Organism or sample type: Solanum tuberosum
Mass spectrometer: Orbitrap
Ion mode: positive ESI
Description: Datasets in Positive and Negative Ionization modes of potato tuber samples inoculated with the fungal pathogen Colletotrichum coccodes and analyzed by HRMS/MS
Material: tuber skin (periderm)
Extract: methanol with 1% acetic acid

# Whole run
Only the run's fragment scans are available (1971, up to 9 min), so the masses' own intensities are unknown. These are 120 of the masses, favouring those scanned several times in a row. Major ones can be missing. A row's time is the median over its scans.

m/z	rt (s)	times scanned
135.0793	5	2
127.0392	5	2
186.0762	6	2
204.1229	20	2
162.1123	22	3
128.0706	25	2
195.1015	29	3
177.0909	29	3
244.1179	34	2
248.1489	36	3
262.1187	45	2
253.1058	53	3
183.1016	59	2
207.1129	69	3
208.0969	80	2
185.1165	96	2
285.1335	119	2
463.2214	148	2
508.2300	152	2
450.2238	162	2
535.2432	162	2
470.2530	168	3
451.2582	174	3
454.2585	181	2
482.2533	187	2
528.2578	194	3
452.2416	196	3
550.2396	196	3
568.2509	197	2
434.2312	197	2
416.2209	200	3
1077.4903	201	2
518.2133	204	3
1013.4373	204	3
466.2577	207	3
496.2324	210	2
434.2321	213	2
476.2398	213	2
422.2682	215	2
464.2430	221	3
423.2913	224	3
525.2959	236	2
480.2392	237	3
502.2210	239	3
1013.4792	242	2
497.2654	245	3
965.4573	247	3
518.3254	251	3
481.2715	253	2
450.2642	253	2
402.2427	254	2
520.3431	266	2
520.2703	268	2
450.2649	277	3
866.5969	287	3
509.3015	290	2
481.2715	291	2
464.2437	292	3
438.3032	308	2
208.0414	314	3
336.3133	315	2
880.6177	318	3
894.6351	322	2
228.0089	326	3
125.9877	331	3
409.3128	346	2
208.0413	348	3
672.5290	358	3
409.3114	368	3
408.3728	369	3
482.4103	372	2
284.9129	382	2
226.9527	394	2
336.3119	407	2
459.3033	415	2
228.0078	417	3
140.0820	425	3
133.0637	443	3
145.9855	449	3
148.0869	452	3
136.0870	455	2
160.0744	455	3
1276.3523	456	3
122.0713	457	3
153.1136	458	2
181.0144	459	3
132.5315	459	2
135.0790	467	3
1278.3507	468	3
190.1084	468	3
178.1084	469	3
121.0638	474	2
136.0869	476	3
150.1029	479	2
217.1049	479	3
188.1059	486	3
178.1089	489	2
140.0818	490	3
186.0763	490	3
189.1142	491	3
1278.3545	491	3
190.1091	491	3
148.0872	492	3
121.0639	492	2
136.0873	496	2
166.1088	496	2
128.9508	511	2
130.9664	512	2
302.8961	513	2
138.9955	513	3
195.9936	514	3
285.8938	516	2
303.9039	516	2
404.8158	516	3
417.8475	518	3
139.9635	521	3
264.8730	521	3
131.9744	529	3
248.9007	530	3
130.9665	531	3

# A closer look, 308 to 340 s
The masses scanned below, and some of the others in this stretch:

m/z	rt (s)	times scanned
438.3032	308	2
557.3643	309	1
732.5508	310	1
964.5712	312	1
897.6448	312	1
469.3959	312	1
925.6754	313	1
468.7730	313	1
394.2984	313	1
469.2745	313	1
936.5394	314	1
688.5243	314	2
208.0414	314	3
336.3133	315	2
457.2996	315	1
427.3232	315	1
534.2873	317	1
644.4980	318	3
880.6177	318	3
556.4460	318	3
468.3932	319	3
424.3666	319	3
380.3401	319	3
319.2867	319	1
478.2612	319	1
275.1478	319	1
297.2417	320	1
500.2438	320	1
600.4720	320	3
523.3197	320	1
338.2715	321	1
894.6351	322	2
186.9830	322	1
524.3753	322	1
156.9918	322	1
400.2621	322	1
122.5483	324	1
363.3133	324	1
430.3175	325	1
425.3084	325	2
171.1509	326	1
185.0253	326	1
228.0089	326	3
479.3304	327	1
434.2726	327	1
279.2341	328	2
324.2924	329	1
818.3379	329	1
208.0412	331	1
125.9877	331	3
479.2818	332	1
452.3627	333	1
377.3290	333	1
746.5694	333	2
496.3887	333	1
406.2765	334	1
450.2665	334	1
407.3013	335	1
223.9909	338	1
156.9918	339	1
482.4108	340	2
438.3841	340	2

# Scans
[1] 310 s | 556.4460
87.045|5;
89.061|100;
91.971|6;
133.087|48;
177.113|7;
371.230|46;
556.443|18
[M+NH4]+ of C28H58O9; probably Octaethylene glycol monododecyl ether, CCCCCCCCCCCCOCCOCCOCCOCCOCCOCCOCCOCCO or a near isomer. Confidence 0.74. Class: Organooxygen compounds.
Peak formulas, by exact mass: 556.443 C28H62NO9+ precursor; 371.230 C16H35O9+; 177.113 C8H17O4+; 133.087 C6H13O3+; 89.061 C4H9O2+

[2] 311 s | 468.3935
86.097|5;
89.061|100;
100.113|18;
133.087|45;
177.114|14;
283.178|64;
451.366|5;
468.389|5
Likely formula C24H50O7 ([M+NH4]+, ion C24H54NO7+). Confidence 0.77. Class: Organooxygen compounds.
Candidates for C24H50O7 [M+NH4]+, with the chance of each: Hexaethylene glycol monododecyl ether, CCCCCCCCCCCCOCCOCCOCCOCCOCCOCCO: 0.14; CCCCCCCCCCC(C)OCCOCCOCCOCCOCCOCCO (in silico): 0.10; CC(C)CC(C)CC(CC(C)C)OCCOCCOCCOCCOCCOCCO: 0.05; other: 0.71
Peak formulas, by exact mass: 468.389 C24H54NO7+ precursor; 451.366 C24H51O7+; 283.178 C12H27O7+

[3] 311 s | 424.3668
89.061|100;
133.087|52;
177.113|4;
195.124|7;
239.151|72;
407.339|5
[M+NH4]+ of C22H46O6; probably Laureth-5, CCCCCCCCCCCCOCCOCCOCCOCCOCCO or a near isomer. Confidence 0.77. Class: Organooxygen compounds.
Candidates for C22H46O6 [M+NH4]+, with the chance of each: Laureth-5, CCCCCCCCCCCCOCCOCCOCCOCCOCCO: 0.48; CCCCCCCCCCC(C)OCCOCCOCCOCCOCCO: 0.17; CCCCCCCCCC(CC)OCCOCCOCCOCCOCCO: 0.09; CCCCCCCC(CCCC)OCCOCCOCCOCCOCCO: 0.04; other: 0.22
Peak formulas, by exact mass: 407.339 C22H47O6+; 239.151 C10H23O6+; 195.124 C8H19O5+

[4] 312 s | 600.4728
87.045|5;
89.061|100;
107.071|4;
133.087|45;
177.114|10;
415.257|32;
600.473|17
[M+NH4]+ of C30H62O10; probably Polidocanol, CCCCCCCCCCCCOCCOCCOCCOCCOCCOCCOCCOCCOCCO or a near isomer. Confidence 0.86. Class: Organooxygen compounds.
Peak formulas, by exact mass: 600.473 C30H66NO10+ precursor; 415.257 C18H39O10+; 177.114 C8H17O4+; 133.087 C6H13O3+; 107.071 C4H11O3+; 89.061 C4H9O2+

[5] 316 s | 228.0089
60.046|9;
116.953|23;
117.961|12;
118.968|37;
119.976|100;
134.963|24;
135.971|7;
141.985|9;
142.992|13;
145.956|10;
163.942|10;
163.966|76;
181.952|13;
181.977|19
Reads as inorganic or metal-containing ion. Confidence 0.80.

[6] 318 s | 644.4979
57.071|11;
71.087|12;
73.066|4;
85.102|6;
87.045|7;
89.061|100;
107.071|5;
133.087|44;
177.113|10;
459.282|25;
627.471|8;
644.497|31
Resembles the [M+NH4]+ spectrum of Polidocanol (CCCCCCCCCCCCOCCOCCOCCOCCOCCOCCOCCOCCOCCO, m/z 600.4681); the precursor differs by +C2H4O. Ion C32H70NO11+, neutral C32H66O11. The formula is firmer than the structure.
Peak formulas, by exact mass: 644.497 C32H70NO11+ precursor; 627.471 C32H67O11+; 459.282 C20H43O11+; 177.113 C8H17O4+; 133.087 C6H13O3+; 107.071 C4H11O3+; 89.061 C4H9O2+; 87.045 C4H7O2+; 85.102 C6H13+; 73.066 C4H9O+; 71.087 C5H11+

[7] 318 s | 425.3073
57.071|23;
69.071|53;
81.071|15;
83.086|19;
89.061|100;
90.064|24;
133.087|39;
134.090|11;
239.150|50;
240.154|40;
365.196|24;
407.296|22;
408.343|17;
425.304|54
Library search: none. No formula scored well. By mass alone: 89.061 C4H9O2+, 83.086 C6H11+, 81.071 C6H9+, 69.071 C5H9+. Often a marker: 89.061 (polyethylene glycol unit); isomers are possible.

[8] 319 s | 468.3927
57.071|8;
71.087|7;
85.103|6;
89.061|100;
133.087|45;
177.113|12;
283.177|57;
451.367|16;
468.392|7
Likely formula C24H50O7 ([M+NH4]+, ion C24H54NO7+). Confidence 0.75.
Candidates for C24H50O7 [M+NH4]+, with the chance of each: Hexaethylene glycol monododecyl ether, CCCCCCCCCCCCOCCOCCOCCOCCOCCOCCO: 0.14; CCCCCCCCCCC(C)OCCOCCOCCOCCOCCOCCO (in silico): 0.10; CC(C)CC(C)CC(CC(C)C)OCCOCCOCCOCCOCCOCCO: 0.05; other: 0.71
Peak formulas, by exact mass: 468.392 C24H54NO7+ precursor; 451.367 C24H51O7+; 283.177 C12H27O7+

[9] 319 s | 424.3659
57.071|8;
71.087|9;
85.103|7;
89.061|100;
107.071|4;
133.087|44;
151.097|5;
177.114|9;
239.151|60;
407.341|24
[M+NH4]+ of C22H46O6; probably Laureth-5, CCCCCCCCCCCCOCCOCCOCCOCCOCCO or a near isomer. Confidence 0.76. Class: Organooxygen compounds.
Candidates for C22H46O6 [M+NH4]+, with the chance of each: Laureth-5, CCCCCCCCCCCCOCCOCCOCCOCCOCCO: 0.48; CCCCCCCCCCC(C)OCCOCCOCCOCCOCCO: 0.17; CCCCCCCCCC(CC)OCCOCCOCCOCCOCCO: 0.09; CCCCCCCC(CCCC)OCCOCCOCCOCCOCCO: 0.04; other: 0.22
Peak formulas, by exact mass: 407.341 C22H47O6+; 239.151 C10H23O6+; 151.097 C6H15O4+; 107.071 C4H11O3+

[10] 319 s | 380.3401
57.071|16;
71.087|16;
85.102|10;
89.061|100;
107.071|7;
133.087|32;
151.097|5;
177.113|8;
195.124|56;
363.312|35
[M+NH4]+ of C20H42O5; probably 3,6,9,12-Tetraoxatetracosan-1-ol, CCCCCCCCCCCCOCCOCCOCCOCCO or a near isomer. Confidence 0.89. Class: Organooxygen compounds.
Candidates for C20H42O5 [M+NH4]+, with the chance of each: 3,6,9,12-Tetraoxatetracosan-1-ol, CCCCCCCCCCCCOCCOCCOCCOCCO: 0.41; 2-[2-[2-[2-(3-methylundecoxy)ethoxy]ethoxy]ethoxy]ethanol, CCCCCCCCC(C)CCOCCOCCOCCOCCO: 0.06; other: 0.53
Peak formulas, by exact mass: 363.312 C20H43O5+; 195.124 C8H19O5+; 151.097 C6H15O4+; 107.071 C4H11O3+; 85.102 C6H13+; 71.087 C5H11+; 57.071 C4H9+

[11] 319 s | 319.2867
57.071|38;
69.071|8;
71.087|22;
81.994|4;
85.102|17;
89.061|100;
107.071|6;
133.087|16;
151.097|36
[M+H]+ of C18H38O4; probably Triethylene Glycol Monododecyl Ether, CCCCCCCCCCCCOCCOCCOCCO or a near isomer. Confidence 0.76. Class: Organooxygen compounds.
Peak formulas, by exact mass: 151.097 C6H15O4+; 107.071 C4H11O3+; 85.102 C6H13+; 71.087 C5H11+; 69.071 C5H9+

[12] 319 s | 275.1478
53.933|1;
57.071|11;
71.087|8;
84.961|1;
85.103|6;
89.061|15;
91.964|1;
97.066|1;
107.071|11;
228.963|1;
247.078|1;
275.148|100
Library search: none. No formula scored well. By mass alone: 107.071 C4H11O3+, 97.066 C6H9O+, 89.061 C4H9O2+, 71.087 C5H11+. Often a marker: 89.061 (polyethylene glycol unit); isomers are possible.

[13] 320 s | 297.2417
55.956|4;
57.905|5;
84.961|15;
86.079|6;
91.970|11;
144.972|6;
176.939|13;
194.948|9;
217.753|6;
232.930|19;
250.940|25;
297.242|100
Reads as inorganic or metal-containing ion. A better scan would help confirm this. Confidence 0.71.

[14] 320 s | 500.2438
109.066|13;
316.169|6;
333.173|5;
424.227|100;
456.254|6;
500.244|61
Best ion formula, uncertain: C29H35NNaO5+. Another ion of the same compound would help confirm this. Confidence 0.85.
Peak formulas, by exact mass: 500.244 C29H35NNaO5+ precursor; 456.254 C28H35NNaO3+; 109.066 C7H9O+

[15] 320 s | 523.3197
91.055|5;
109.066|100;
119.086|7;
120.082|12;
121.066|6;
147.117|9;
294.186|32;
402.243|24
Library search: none. Formula candidates: C28H47N2O5S+ 0.12. By mass alone: 147.117 C11H15+, 121.066 C8H9O+, 120.082 C8H10N+, 119.086 C9H11+, 109.066 C7H9O+.

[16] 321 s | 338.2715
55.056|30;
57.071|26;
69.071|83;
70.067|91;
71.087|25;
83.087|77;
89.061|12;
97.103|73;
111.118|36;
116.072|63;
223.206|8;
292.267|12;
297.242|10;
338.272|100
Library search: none. No formula scored well. Neutral losses: CH2O2 to 292.267.

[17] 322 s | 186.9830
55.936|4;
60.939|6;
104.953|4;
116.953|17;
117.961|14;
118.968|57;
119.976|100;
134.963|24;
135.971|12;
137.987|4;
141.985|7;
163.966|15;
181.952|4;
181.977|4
Reads as inorganic or metal-containing ion. Confidence 0.80.

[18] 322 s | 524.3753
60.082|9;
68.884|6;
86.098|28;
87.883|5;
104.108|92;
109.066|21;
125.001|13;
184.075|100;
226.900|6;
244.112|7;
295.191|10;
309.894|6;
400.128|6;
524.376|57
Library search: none. Formula candidates: C33H50NO4+ 0.22. By mass alone: 109.066 C7H9O+, 104.108 C5H14NO+, 86.098 C5H12N+. Often a marker: 104.108 (choline); isomers are possible.

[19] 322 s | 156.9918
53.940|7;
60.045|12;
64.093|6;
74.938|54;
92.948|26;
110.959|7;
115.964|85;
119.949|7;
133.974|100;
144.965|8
Reads as inorganic or metal-containing ion. Confidence 0.80.

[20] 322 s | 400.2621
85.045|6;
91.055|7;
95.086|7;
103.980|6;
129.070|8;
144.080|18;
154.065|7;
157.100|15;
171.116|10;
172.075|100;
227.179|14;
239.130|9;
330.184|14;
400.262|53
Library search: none. No formula scored well. By mass alone: 144.080 C10H10N+, 129.070 C10H9+, 95.086 C7H11+, 91.055 C7H7+.

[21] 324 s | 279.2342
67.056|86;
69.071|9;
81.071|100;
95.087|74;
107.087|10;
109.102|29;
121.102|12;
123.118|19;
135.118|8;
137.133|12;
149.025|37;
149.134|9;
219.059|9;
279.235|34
Ion formula C18H31O2+; adduct and structure open.

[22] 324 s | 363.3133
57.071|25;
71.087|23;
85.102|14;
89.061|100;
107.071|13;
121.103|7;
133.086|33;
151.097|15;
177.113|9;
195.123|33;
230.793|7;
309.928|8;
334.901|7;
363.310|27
Level 3: C20H42O5 | [M+H]+ | 3,6,9,12-Tetraoxatetracosan-1-ol or isomer | CCCCCCCCCCCCOCCOCCOCCOCCO Chain, branch and double-bond positions are not determined.
Peak formulas, by exact mass: 363.310 C20H43O5+ precursor; 195.123 C8H19O5+; 151.097 C6H15O4+; 107.071 C4H11O3+; 85.102 C6H13+; 71.087 C5H11+; 57.071 C4H9+

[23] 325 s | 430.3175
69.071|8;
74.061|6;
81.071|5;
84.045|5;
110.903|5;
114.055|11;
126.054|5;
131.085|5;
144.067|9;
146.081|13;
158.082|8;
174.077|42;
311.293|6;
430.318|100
Best ion formula, uncertain: C23H44NO6+. Confidence 0.61.
Peak formulas, by exact mass: 430.318 C23H44NO6+ precursor; 174.077 C7H12NO4+; 158.082 C7H12NO3+; 146.081 C6H12NO3+; 144.067 C6H10NO3+; 131.085 C10H11+; 114.055 C5H8NO2+; 84.045 C4H6NO+; 81.071 C6H9+; 74.061 C3H8NO+; 69.071 C5H9+

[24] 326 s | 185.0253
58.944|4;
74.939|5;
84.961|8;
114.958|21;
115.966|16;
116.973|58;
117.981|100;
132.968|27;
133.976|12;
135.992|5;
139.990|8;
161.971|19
Reads as inorganic or metal-containing ion. Confidence 0.80.

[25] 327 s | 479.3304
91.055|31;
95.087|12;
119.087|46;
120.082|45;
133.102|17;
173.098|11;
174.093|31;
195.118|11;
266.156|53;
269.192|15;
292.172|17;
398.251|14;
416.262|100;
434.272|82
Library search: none. No formula scored well. Neutral losses: C2H7N to 434.272. By mass alone: 133.102 C10H13+, 120.082 C8H10N+, 119.087 C9H11+, 95.087 C7H11+, 91.055 C7H7+. Often a marker: 120.082 (phenylalanine immonium), 91.055 (benzyl or tropylium); isomers are possible.

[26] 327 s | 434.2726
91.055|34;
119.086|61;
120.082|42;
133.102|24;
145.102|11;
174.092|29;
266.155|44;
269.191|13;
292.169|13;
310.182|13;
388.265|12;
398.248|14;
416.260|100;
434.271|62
Best ion formula, uncertain: C28H36NO3+. Confidence 0.78.
Peak formulas, by exact mass: 434.271 C28H36NO3+ precursor; 416.260 C28H34NO2+; 398.248 C28H32NO+; 388.265 C27H34NO+; 310.182 C20H24NO2+; 292.169 C20H22NO+; 269.191 C19H25O+; 266.155 C18H20NO+; 174.092 C11H12NO+; 145.102 C11H13+; 133.102 C10H13+; 120.082 C8H10N+; 119.086 C9H11+; 91.055 C7H7+

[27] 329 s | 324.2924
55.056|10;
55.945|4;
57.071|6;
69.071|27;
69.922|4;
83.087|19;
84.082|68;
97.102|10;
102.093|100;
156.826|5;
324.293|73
Best ion formula, uncertain: C20H38NO2+. Confidence 0.63.
Peak formulas, by exact mass: 324.293 C20H38NO2+ precursor; 102.093 C5H12NO+; 97.102 C7H13+; 83.087 C6H11+

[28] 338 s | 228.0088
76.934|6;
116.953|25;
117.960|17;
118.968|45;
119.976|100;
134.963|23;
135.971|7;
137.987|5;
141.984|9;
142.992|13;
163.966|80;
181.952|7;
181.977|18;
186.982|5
Reads as inorganic or metal-containing ion. Confidence 0.80.

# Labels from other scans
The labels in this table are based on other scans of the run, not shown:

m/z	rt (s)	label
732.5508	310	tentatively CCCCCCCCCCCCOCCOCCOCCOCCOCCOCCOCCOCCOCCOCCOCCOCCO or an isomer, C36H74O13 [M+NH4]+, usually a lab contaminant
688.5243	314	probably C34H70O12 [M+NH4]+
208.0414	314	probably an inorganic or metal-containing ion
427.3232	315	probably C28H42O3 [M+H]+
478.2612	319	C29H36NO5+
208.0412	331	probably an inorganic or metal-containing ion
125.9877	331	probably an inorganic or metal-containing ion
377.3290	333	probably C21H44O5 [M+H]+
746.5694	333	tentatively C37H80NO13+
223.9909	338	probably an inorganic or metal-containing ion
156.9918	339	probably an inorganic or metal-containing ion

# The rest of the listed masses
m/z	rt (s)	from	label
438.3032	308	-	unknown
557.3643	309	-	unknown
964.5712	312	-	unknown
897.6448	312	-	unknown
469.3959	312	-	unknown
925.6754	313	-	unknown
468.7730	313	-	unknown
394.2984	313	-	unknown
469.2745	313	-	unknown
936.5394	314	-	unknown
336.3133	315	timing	probably [M+NH4]+ of the molecule that gives 319.2867 (likely Triethylene Glycol Monododecyl Ether or an isomer), usually a lab contaminant
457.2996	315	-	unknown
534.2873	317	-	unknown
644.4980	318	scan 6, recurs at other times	probably C32H66O11 [M+NH4]+ (perhaps background, or a peak's tail)
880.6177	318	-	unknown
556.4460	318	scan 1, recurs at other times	likely Octaethylene glycol monododecyl ether or an isomer, C28H58O9 [M+NH4]+, usually a lab contaminant (perhaps background, or a peak's tail)
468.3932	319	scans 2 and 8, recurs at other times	probably C24H50O7 [M+NH4]+ (perhaps background, or a peak's tail)
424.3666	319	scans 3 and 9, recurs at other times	likely Laureth-5 or an isomer, C22H46O6 [M+NH4]+, usually a lab contaminant (perhaps background, or a peak's tail)
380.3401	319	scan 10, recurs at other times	likely 3,6,9,12-Tetraoxatetracosan-1-ol or an isomer, C20H42O5 [M+NH4]+, usually a lab contaminant (perhaps background, or a peak's tail)
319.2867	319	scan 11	likely Triethylene Glycol Monododecyl Ether or an isomer, C18H38O4 [M+H]+, usually a lab contaminant
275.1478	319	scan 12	unknown
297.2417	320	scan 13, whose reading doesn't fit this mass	unknown
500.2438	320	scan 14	tentatively C29H35NNaO5+
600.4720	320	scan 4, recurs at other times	likely Polidocanol or an isomer, C30H62O10 [M+NH4]+, usually a lab contaminant (perhaps background, or a peak's tail)
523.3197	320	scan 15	unknown
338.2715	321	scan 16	unknown
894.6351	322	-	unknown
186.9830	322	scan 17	probably an inorganic or metal-containing ion
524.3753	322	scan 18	unknown
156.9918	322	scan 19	probably an inorganic or metal-containing ion
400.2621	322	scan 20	unknown
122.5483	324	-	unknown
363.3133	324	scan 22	tentatively 3,6,9,12-Tetraoxatetracosan-1-ol or an isomer, C20H42O5 [M+H]+, usually a lab contaminant
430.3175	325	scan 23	tentatively C23H44NO6+
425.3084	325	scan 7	unknown
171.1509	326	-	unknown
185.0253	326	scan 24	probably an inorganic or metal-containing ion
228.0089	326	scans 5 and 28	probably an inorganic or metal-containing ion
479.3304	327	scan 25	unknown
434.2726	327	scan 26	tentatively C28H36NO3+
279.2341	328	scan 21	probably C18H31O2+
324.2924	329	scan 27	tentatively C20H38NO2+
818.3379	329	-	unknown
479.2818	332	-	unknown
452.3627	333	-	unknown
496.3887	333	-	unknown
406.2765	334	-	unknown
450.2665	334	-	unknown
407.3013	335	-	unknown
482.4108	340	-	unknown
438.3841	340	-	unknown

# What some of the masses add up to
- At 319 s, 2 masses probably come from one molecule, likely Triethylene Glycol Monododecyl Ether or an isomer (C18H38O4), usually a lab contaminant: 319.2867 [M+H]+ and 336.3133 [M+NH4]+.